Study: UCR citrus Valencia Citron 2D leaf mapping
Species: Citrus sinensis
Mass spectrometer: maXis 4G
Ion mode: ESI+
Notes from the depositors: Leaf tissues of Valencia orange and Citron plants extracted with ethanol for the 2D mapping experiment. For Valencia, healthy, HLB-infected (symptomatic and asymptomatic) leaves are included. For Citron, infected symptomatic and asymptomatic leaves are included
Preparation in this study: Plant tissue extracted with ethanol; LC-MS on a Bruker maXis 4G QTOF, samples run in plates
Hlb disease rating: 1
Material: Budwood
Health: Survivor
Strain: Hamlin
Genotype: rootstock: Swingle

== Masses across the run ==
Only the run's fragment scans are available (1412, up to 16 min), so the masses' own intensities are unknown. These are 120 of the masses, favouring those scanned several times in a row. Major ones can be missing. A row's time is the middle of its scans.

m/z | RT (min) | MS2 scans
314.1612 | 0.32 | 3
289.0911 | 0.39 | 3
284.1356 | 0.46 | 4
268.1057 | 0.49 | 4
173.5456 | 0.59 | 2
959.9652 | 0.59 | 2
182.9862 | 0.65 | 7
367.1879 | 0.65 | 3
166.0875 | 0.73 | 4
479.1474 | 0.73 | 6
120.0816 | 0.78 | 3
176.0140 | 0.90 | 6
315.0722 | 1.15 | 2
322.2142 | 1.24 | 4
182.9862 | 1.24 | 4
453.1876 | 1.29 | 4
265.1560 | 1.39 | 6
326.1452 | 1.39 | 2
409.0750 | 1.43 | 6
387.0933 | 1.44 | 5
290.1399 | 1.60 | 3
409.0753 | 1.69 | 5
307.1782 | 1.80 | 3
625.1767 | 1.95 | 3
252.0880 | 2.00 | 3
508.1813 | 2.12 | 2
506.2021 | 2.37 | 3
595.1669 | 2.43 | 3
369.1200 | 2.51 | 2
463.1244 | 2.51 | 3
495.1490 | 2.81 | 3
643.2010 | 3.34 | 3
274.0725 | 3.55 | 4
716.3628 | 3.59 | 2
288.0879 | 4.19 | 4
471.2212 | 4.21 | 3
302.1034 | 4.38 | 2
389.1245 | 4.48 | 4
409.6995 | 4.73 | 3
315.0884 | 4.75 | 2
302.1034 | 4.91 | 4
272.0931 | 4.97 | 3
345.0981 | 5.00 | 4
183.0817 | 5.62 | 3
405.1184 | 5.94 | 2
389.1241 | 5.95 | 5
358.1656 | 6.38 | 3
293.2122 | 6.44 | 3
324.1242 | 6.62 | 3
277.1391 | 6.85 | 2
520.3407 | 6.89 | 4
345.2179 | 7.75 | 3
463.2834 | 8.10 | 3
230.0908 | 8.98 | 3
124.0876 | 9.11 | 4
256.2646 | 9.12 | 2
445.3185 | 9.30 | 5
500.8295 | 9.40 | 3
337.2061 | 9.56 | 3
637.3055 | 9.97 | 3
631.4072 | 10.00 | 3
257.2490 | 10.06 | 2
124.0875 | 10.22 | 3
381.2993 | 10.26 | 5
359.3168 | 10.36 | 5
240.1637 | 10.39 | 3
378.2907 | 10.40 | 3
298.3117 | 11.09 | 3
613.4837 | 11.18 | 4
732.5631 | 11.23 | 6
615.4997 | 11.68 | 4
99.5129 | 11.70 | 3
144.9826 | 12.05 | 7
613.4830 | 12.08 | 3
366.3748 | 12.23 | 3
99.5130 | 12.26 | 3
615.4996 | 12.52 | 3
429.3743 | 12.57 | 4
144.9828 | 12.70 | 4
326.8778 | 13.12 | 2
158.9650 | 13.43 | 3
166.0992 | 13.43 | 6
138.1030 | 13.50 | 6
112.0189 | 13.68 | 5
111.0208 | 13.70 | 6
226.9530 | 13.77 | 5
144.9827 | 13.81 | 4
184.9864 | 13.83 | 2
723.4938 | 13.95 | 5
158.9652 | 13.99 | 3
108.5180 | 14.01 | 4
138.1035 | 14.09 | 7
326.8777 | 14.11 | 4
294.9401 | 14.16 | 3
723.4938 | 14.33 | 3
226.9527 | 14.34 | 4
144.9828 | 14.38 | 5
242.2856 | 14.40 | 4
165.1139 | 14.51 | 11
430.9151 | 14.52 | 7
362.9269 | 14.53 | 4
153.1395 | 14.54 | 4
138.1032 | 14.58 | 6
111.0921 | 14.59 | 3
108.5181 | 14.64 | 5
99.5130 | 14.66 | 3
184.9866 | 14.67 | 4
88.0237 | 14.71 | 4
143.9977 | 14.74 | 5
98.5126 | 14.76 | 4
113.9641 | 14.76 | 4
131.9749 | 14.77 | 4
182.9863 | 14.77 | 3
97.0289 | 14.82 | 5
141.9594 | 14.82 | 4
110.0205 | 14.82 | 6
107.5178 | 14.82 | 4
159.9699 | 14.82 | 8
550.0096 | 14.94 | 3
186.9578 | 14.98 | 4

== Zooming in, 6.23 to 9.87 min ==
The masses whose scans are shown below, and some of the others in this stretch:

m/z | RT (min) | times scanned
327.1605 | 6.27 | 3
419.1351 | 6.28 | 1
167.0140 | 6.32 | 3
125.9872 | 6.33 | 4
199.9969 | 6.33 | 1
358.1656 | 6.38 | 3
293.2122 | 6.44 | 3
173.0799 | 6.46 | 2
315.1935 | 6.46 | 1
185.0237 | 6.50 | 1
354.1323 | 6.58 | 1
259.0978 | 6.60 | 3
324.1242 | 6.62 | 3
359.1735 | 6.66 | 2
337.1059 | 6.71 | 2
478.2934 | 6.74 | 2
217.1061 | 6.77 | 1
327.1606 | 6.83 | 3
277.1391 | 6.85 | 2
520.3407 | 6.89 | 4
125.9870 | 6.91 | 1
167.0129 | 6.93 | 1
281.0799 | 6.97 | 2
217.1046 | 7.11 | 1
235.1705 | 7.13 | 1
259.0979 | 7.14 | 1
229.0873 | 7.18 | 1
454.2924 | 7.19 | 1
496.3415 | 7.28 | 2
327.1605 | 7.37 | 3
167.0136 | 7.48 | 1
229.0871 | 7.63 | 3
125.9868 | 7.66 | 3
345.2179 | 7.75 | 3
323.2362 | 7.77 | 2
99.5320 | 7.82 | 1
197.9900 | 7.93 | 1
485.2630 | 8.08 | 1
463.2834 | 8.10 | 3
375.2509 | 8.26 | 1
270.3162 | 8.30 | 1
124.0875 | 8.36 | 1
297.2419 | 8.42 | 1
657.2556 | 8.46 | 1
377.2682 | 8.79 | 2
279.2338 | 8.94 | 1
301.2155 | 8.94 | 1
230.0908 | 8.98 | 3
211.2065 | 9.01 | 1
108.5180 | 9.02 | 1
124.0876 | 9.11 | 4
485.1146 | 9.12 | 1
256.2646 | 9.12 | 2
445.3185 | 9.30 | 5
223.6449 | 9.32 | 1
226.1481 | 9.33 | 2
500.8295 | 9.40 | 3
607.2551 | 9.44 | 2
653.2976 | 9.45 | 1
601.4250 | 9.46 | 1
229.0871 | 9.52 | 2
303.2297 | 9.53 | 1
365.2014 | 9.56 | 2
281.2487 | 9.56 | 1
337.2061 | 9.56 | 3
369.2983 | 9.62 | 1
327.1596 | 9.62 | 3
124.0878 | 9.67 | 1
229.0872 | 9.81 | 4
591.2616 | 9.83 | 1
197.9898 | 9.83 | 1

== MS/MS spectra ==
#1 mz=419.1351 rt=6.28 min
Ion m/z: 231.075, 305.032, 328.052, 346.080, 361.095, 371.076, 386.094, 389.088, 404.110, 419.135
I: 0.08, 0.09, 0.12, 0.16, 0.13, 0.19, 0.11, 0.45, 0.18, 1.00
Likely formula C21H22O9 ([M+H]+, ion C21H23O9+).

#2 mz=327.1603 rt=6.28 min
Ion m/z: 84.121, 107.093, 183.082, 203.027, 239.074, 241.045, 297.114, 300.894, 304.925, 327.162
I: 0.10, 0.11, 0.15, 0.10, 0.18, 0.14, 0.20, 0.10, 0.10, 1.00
Best ion formula, uncertain: C20H23O4+.

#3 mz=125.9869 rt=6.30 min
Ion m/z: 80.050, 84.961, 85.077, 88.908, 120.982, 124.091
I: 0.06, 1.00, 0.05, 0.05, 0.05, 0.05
Reads as inorganic or metal-containing ion. (p = 0.80)

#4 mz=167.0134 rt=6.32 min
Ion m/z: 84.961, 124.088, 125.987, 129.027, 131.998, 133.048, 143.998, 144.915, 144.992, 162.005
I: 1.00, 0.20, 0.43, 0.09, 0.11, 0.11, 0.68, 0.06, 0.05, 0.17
Likely calcium adduct ion: CaC5H7N2O2+. This scan alone may not settle the call. (p = 0.83)

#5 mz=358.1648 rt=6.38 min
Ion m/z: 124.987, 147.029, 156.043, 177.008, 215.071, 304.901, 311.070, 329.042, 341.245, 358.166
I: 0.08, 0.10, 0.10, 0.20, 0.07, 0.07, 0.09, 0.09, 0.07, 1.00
Best ion formula, uncertain: C20H24NO5+. This scan alone may not settle the call.

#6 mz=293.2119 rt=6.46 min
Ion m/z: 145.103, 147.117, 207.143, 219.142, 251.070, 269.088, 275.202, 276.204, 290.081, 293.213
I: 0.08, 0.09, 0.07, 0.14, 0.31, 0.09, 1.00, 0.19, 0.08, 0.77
Likely formula C18H28O3 ([M+H]+, ion C18H29O3+). (p = 0.73).
Peaks: 293.213 C18H29O3+ (precursor) | 275.202 C18H27O2+ | 147.117 C11H15+

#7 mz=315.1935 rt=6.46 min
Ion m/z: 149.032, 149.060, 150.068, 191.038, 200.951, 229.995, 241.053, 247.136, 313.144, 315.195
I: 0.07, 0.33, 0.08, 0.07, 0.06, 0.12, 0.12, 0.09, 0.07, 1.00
Appears at about the same time as scan 6, and together they fit one molecule, C18H28O3, as [M+H]+ there and [M+Na]+ here. So this ion is probably C18H28NaO3+.

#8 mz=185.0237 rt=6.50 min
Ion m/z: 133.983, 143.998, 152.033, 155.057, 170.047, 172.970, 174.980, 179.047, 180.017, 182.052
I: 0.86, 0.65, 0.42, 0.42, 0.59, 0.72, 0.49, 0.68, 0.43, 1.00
Best ion formula, uncertain: C11H5O3+. This ion alone may not settle the call. Some main peaks are unassigned, so the spectrum may be mixed.

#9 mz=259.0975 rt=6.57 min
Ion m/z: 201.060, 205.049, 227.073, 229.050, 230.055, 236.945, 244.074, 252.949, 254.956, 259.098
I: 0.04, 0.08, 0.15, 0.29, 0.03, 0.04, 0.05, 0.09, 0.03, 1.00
Likely formula C15H14O4 ([M+H]+, ion C15H15O4+). (p = 0.89).
Peaks: 259.098 C15H15O4+ (precursor) | 229.050 C13H9O4+ | 205.049 C11H9O4+
Chance of each structure for C15H14O4 [M+H]+: Xanthoxyletin, COc1c2c(cc3oc(=O)ccc13)OC(C)(C)C=C2: 8% | 5-Methoxyseselin, COc1cc2c(c3oc(=O)ccc13)C=CC(C)(C)O2: 6% | Luvangetin, COc1c2c(cc3ccc(=O)oc13)C=CC(C)(C)O2: 6% | Alloxanthoxyletin, COc1cc2oc(=O)ccc2c2c1C=CC(C)(C)O2: 5% | not listed: 75%

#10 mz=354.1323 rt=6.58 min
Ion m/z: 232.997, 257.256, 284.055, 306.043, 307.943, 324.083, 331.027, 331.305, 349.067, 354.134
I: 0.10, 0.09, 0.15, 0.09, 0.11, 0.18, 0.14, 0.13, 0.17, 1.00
Best ion formula, uncertain: C20H20NO5+. This scan alone may not settle the call.

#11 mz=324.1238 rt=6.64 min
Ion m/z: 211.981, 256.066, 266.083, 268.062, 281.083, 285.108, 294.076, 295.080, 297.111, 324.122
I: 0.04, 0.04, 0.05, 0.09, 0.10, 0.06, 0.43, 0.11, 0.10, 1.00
Best ion formula, uncertain: C19H18NO4+. (p = 0.73).
Peaks: 324.122 C19H18NO4+ (precursor) | 297.111 C18H17O4+ | 294.076 C17H12NO4+ | 281.083 C17H13O4+ | 268.062 C15H10NO4+ | 266.083 C16H12NO3+

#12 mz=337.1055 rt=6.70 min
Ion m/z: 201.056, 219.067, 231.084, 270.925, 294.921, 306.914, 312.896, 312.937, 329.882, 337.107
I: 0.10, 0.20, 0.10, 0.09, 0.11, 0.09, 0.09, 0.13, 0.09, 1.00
Best ion formula, uncertain: C18H18NaO5+. This scan alone may not settle the call.

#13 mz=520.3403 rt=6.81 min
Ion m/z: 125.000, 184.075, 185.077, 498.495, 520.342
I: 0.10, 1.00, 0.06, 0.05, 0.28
A weak lead: LPC 18:2, C26H50NO7P, [M+H]+. This scan alone may not settle the call. (p = 0.54).
Peaks: 520.342 C26H51NO7P+ (precursor) | 125.000 C2H6O4P+

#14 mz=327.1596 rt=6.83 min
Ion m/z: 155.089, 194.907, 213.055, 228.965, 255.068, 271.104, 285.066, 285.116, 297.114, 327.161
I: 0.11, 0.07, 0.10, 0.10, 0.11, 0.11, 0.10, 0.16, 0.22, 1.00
Best ion formula, uncertain: C20H23O4+.

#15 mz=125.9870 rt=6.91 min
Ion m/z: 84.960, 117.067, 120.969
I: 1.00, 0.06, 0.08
Likely calcium adduct ion: CaC3H4NO2+. This scan alone may not settle the call. (p = 0.82)

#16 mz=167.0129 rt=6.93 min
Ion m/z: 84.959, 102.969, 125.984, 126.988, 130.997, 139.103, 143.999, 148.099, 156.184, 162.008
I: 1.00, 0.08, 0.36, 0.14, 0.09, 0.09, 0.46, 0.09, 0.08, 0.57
Reads as inorganic or metal-containing ion. (p = 0.80)

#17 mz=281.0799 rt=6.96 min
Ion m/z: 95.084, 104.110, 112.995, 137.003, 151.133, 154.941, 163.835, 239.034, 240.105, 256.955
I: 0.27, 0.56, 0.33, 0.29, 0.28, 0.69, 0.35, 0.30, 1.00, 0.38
Losses from the precursor: C3H6 to 239.034.

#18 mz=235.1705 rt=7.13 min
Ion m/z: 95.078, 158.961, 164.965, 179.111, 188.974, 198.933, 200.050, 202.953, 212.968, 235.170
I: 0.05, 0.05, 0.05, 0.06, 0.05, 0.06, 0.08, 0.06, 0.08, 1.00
Best ion formula, uncertain: C15H23O2+. This scan alone may not settle the call.

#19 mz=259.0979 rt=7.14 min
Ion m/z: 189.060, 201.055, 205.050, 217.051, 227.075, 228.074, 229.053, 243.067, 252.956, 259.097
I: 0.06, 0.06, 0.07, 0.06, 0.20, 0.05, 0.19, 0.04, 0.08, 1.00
Likely formula C15H14O4 ([M+H]+, ion C15H15O4+).

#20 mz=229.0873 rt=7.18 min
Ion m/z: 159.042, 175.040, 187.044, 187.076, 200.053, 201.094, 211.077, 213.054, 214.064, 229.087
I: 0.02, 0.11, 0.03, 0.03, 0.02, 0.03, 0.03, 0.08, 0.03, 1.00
The ion is C14H13O3+. This scan alone may not settle the call. (p = 0.96).
Peaks: 229.087 C14H13O3+ (precursor) | 213.054 C13H9O3+ | 211.077 C14H11O2+ | 187.076 C12H11O2+ | 175.040 C10H7O3+

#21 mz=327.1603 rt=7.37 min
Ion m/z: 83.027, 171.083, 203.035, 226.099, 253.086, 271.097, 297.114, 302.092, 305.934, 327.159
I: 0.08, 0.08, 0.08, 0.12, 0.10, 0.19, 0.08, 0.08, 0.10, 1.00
Best ion formula, uncertain: C20H23O4+.

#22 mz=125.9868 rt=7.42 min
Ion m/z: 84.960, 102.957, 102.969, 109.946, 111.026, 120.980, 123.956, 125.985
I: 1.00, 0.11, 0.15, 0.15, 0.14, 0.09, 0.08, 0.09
Likely calcium adduct ion: CaC3H4NO2+. (p = 0.65)

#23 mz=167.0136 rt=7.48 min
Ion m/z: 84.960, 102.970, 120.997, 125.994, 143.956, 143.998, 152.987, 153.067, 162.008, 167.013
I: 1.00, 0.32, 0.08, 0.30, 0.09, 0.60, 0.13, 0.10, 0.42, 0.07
Likely manganese adduct ion: MnC6H10NO+. (p = 0.63)

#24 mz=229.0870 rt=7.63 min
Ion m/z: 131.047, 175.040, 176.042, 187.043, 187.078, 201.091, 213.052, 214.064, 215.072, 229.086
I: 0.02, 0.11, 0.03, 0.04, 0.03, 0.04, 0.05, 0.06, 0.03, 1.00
Best ion formula, uncertain: C14H13O3+.

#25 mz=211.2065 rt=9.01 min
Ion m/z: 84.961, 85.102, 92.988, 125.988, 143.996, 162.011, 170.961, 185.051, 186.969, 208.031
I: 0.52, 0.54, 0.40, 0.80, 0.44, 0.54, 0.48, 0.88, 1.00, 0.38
By mass alone: 85.102 C6H13+.

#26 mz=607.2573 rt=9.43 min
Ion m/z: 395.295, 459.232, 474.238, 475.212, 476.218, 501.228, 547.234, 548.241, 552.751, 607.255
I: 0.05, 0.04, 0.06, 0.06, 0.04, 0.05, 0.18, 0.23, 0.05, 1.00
Losses from the precursor: C2H4O2 to 547.234, C5H8O4 to 475.212.

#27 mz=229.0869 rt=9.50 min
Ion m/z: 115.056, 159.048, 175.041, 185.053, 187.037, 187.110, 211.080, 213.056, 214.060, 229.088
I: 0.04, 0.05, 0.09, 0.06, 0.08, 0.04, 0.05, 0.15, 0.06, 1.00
Best ion formula, uncertain: C14H13O3+.

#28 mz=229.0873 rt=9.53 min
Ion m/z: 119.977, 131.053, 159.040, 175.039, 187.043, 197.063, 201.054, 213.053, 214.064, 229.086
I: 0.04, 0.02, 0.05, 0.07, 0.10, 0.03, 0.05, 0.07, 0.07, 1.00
The ion is C14H13O3+. This scan alone may not settle the call.

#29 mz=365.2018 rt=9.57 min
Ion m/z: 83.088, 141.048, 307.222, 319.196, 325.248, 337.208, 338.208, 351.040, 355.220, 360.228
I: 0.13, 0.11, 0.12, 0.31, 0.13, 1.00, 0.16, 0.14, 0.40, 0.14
Losses from the precursor: CO to 337.208, CH2O2 to 319.196.

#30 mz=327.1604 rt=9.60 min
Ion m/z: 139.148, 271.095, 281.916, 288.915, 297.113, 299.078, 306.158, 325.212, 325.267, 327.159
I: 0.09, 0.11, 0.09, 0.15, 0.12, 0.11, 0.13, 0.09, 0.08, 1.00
Best ion formula, uncertain: C20H23O4+. This scan alone may not settle the call.

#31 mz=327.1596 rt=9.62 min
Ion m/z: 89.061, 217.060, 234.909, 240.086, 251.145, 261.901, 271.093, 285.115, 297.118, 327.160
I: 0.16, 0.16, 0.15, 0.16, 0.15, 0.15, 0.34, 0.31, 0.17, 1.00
Best ion formula, uncertain: C20H23O4+. Some main peaks are unassigned, so the spectrum may be mixed.

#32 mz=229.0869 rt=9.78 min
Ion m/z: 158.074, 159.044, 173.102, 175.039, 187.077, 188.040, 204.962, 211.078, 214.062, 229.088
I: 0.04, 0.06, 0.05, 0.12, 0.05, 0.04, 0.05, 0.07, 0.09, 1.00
Best ion formula, uncertain: C14H13O3+.

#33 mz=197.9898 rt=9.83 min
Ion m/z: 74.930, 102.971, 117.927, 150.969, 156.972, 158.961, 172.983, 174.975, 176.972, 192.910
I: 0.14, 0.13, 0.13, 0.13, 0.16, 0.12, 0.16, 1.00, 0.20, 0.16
Reads as inorganic or metal-containing ion. This scan alone may not settle the call. (p = 0.78)

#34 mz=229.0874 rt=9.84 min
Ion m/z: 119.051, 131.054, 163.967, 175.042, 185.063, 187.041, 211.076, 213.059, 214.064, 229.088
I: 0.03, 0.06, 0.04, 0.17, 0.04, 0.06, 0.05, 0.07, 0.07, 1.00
The ion is C14H13O3+. This scan alone may not settle the call.

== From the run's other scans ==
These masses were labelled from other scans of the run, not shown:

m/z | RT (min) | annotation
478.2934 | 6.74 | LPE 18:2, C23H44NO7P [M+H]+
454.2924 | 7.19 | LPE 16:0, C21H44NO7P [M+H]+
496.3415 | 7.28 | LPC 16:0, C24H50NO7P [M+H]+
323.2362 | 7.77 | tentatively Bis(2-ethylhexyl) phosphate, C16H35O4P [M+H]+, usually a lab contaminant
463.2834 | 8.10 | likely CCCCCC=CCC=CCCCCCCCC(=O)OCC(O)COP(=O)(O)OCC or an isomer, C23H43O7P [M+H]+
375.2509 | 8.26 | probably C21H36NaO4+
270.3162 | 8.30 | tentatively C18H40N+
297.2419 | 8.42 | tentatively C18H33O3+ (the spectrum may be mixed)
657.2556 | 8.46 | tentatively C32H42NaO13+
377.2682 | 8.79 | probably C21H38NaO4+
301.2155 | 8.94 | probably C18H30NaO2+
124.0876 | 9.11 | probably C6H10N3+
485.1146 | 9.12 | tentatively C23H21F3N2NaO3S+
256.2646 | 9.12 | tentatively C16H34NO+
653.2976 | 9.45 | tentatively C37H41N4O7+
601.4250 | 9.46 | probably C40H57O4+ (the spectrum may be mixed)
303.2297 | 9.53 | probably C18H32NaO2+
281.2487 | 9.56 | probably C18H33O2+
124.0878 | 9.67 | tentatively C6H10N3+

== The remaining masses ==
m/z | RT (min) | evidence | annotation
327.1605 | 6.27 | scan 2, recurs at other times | tentatively C20H23O4+ (perhaps background, or a peak's tail)
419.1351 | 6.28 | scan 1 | probably C21H22O9 [M+H]+
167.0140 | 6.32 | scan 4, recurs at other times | probably a calcium adduct ion (perhaps background, or a peak's tail)
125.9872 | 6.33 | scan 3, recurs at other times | probably an inorganic or metal-containing ion (perhaps background, or a peak's tail)
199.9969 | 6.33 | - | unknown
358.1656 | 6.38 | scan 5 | tentatively C20H24NO5+
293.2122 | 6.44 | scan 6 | probably C18H28O3 [M+H]+
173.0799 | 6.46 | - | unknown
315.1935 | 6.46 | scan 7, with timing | probably [M+Na]+ of the molecule that gives 293.2122 (C18H28O3)
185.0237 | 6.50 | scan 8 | tentatively C11H5O3+ (the spectrum may be mixed)
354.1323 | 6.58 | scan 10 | tentatively C20H20NO5+
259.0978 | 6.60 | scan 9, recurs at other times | probably C15H14O4 [M+H]+ (perhaps background, or a peak's tail)
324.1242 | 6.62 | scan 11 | tentatively C19H18NO4+
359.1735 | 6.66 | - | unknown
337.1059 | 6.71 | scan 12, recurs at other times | tentatively C18H18NaO5+ (perhaps background, or a peak's tail)
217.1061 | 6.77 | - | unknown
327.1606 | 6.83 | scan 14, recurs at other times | tentatively C20H23O4+ (perhaps background, or a peak's tail)
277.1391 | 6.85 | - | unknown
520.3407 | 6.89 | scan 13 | tentatively LPC 18:2, C26H50NO7P [M+H]+
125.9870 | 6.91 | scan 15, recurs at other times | probably a calcium adduct ion (perhaps background, or a peak's tail)
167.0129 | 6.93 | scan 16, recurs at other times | probably an inorganic or metal-containing ion (perhaps background, or a peak's tail)
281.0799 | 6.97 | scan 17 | unknown
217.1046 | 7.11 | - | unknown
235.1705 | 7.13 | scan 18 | tentatively C15H23O2+
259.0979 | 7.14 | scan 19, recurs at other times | probably C15H14O4 [M+H]+ (perhaps background, or a peak's tail)
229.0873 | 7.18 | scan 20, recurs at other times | probably C14H13O3+ (perhaps background, or a peak's tail)
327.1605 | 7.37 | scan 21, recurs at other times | tentatively C20H23O4+ (perhaps background, or a peak's tail)
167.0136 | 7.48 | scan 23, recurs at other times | probably a manganese adduct ion (perhaps background, or a peak's tail)
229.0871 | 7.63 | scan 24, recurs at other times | tentatively C14H13O3+ (perhaps background, or a peak's tail)
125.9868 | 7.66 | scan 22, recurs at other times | probably a calcium adduct ion (perhaps background, or a peak's tail)
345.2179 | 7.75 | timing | probably [M+Na]+ of the molecule that gives 323.2362 (tentatively Bis(2-ethylhexyl) phosphate), usually a lab contaminant
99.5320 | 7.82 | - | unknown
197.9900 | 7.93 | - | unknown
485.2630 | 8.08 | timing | probably [M+Na]+ of the molecule that gives 463.2834 (likely CCCCCC=CCC=CCCCCCCCC(=O)OCC(O)COP(=O)(O)OCC or an isomer)
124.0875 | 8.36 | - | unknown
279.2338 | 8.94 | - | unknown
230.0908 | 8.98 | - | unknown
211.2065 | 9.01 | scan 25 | unknown
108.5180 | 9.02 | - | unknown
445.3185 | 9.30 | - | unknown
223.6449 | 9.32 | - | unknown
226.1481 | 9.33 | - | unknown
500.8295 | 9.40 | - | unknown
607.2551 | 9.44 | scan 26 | unknown
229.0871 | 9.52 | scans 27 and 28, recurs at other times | tentatively C14H13O3+ (perhaps background, or a peak's tail)
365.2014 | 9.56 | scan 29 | unknown
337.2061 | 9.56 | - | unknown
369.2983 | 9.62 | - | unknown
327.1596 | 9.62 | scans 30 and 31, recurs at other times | tentatively C20H23O4+ (perhaps background, or a peak's tail)
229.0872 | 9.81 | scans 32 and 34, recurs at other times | tentatively C14H13O3+ (perhaps background, or a peak's tail)
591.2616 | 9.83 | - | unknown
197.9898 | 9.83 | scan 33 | probably an inorganic or metal-containing ion

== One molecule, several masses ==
- At 6.44 min, 2 masses probably come from one molecule, C18H28O3: 293.2122 [M+H]+ and 315.1935 [M+Na]+.
- At 7.77 min, 2 masses probably come from one molecule, tentatively Bis(2-ethylhexyl) phosphate (C16H35O4P), usually a lab contaminant: 323.2362 [M+H]+ and 345.2179 [M+Na]+.
- At 8.10 min, 2 masses probably come from one molecule, likely CCCCCC=CCC=CCCCCCCCC(=O)OCC(O)COP(=O)(O)OCC or an isomer (C23H43O7P): 463.2834 [M+H]+ and 485.2630 [M+Na]+.